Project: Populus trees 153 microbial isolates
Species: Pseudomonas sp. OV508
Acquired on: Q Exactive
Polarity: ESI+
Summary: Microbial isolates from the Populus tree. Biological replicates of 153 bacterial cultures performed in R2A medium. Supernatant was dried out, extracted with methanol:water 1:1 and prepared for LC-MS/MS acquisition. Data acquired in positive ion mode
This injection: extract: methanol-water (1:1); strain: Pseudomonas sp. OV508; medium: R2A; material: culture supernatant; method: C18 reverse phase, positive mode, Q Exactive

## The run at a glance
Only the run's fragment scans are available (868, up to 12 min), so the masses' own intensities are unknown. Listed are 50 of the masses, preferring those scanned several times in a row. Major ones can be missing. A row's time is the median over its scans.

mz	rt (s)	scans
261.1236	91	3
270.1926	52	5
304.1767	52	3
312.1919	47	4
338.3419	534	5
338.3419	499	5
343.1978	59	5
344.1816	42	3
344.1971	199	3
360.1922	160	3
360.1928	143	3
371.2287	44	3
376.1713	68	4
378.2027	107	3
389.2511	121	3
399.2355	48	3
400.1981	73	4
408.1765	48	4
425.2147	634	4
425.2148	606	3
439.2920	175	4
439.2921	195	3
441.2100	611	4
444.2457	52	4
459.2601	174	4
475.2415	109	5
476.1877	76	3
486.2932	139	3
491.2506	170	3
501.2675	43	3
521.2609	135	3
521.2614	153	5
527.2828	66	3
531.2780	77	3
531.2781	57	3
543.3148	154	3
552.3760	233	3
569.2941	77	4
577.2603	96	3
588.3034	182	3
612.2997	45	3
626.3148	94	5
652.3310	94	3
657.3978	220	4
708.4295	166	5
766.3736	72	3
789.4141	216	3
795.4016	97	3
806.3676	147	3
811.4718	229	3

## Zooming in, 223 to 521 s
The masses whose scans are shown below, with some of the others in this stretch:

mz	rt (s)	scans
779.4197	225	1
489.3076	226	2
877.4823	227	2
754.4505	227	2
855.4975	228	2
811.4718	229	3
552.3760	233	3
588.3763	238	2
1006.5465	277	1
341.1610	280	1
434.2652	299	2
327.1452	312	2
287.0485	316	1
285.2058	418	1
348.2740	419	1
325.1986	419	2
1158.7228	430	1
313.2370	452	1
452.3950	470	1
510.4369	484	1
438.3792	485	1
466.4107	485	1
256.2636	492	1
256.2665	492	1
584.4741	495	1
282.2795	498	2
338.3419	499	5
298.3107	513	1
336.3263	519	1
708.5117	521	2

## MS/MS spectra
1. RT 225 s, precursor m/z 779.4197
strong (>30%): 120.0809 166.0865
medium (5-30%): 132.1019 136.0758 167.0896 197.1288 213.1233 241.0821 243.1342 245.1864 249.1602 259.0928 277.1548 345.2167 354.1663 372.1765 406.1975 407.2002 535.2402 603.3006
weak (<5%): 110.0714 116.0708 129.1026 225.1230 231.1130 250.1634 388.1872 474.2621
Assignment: Fragment formulas: 166.0865 C9H12NO2+, 136.0758 C8H10NO+. Ion C37H59N6O12+, likely [M+H]+ of C37H58N6O12; structure open. (p = 0.90)

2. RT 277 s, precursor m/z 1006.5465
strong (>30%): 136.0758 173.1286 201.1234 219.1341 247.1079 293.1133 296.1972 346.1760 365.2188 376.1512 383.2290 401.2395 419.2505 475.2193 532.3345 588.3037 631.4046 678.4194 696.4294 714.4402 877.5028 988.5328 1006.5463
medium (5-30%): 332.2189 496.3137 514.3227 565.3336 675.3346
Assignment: Losses from the precursor: C5H7NO3 to 877.5028. By mass alone: 173.1286 C8H17N2O2+, 136.0758 C8H10NO+. Often a marker: 136.0758 (tyrosine immonium); isomers are possible. Formula: undetermined. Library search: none.

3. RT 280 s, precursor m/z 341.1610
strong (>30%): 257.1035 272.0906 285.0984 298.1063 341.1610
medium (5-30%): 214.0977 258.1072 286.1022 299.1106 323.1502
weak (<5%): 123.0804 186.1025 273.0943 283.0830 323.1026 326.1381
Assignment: Assigned ions: 323.1502 C18H19N4O2+, 285.0984 C14H13N4O3+, 257.1035 C13H13N4O2+, 214.0977 C12H12N3O+. Best ion formula, uncertain: C18H21N4O3+. (p = 0.65)

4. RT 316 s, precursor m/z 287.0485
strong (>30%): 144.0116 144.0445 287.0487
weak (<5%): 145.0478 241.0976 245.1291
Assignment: Fragments: 144.0445 C9H6NO+, 144.0116 C5H6NO2S+. Ion C14H11N2O3S+, likely [M+H]+ of C14H10N2O3S; structure open. (p = 0.97). Likely class: Indoles and derivatives.
Possible structures for C14H10N2O3S [M+H]+ (probability):
methyl 2-(1H-indole-3-carbonyl)-1,3-thiazole-4-carboxylate, COC(=O)c1csc(C(=O)c2c[nH]c3ccccc23)n1, p=7%
Cc1sc(C(=O)c2c[nH]c3ccccc23)nc1C(=O)O, p=5%
O=C(O)c1csc(CC(=O)c2c[nH]c3ccccc23)n1 (in silico), p=5%
O=C(O)Cc1csc(C(=O)c2c[nH]c3ccccc23)n1 (in silico), p=3%
something else, p=80%

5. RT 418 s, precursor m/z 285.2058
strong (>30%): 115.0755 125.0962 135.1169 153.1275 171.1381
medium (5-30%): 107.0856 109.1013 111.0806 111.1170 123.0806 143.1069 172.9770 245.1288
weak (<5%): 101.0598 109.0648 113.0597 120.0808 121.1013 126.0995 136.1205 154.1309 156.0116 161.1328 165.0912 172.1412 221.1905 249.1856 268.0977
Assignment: Fragment formulas: 153.1275 C10H17O+, 135.1169 C10H15+, 115.0755 C6H11O2+. Composition C16H29O4+; not identified further. (p = 1.00)

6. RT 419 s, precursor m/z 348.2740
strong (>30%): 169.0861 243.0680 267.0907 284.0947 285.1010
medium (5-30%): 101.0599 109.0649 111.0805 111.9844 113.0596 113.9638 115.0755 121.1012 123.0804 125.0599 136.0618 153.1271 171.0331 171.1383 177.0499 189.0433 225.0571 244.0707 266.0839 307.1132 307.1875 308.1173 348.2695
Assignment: By mass alone: 123.0804 C8H11O+, 115.0755 C6H11O2+, 113.0596 C6H9O2+, 111.0805 C7H11O+, 101.0599 C5H9O2+. Formula: undetermined. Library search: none.

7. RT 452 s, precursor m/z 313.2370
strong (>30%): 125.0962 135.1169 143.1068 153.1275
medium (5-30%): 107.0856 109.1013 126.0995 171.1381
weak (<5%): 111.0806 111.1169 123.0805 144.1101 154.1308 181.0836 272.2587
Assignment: Fragment formulas: 153.1275 C10H17O+, 143.1068 C8H15O2+, 135.1169 C10H15+, 125.0962 C8H13O+. Ion C18H33O4+, likely [M+H]+ of C18H32O4; structure open. (p = 0.70)

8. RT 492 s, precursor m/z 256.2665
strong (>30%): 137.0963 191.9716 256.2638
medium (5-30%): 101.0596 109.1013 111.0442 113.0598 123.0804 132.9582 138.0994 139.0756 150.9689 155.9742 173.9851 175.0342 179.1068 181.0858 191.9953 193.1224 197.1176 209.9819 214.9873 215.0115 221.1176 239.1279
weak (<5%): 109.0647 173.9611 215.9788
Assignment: Formula: undetermined. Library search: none.

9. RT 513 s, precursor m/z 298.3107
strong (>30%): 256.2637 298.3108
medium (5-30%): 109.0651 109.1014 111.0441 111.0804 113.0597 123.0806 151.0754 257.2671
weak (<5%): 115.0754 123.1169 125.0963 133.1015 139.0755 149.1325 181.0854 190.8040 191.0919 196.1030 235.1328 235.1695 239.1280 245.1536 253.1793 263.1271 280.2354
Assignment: Composition C19H40NO+; not identified further. (p = 0.95).
Possible structures for C19H39NO [M+H]+ (probability):
Hexadecanoic acid propylamide, CCCCCCCCCCCCCCCC(=O)NCCC, p=13%
Palmitoylisopropylamide, CCCCCCCCCCCCCCCC(=O)NC(C)C, p=5%
something else, p=82%

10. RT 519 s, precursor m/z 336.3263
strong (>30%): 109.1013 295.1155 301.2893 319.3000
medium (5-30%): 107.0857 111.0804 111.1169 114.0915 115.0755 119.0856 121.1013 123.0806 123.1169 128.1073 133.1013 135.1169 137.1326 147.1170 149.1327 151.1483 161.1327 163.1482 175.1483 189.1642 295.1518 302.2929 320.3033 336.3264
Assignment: Assigned product ions: 319.3000 C22H39O+, 301.2893 C22H37+, 109.1013 C8H13+. Composition C22H42NO+; not identified further. (p = 0.98)

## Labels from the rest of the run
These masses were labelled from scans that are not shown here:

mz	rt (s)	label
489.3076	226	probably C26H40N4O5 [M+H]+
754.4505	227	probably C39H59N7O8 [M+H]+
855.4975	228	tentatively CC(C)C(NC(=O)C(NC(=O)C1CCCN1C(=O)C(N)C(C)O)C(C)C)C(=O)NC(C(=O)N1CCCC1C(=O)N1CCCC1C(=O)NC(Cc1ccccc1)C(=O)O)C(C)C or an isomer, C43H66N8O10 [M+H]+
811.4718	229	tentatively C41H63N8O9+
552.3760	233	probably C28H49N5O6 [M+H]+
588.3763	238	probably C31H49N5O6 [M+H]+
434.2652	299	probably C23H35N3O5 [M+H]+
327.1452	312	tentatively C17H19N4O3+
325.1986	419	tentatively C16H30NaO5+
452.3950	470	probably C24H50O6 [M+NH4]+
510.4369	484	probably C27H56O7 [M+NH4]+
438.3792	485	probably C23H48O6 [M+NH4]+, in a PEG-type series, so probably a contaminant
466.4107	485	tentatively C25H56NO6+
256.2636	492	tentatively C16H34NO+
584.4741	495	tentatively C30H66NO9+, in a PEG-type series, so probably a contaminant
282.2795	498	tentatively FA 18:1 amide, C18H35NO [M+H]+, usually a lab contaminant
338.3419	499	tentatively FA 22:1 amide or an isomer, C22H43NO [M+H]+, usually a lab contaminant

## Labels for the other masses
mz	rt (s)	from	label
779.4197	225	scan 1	probably C37H58N6O12 [M+H]+
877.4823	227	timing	probably [M+Na]+ of the molecule that gives 855.4975 (C43H66N8O10)
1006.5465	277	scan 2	no label
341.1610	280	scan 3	tentatively C18H21N4O3+
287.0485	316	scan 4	probably C14H10N2O3S [M+H]+
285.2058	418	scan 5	C16H29O4+
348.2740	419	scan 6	no label
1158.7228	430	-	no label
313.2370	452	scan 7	probably C18H32O4 [M+H]+
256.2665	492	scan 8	no label
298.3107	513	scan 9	C19H40NO+
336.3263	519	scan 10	C22H42NO+
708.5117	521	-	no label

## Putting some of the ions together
- At 228 s, 2 masses probably come from one molecule, tentatively CC(C)C(NC(=O)C(NC(=O)C1CCCN1C(=O)C(N)C(C)O)C(C)C)C(=O)NC(C(=O)N1CCCC1C(=O)N1CCCC1C(=O)NC(Cc1ccccc1)C(=O)O)C(C)C or an isomer (C43H66N8O10): 855.4975 [M+H]+ and 877.4823 [M+Na]+.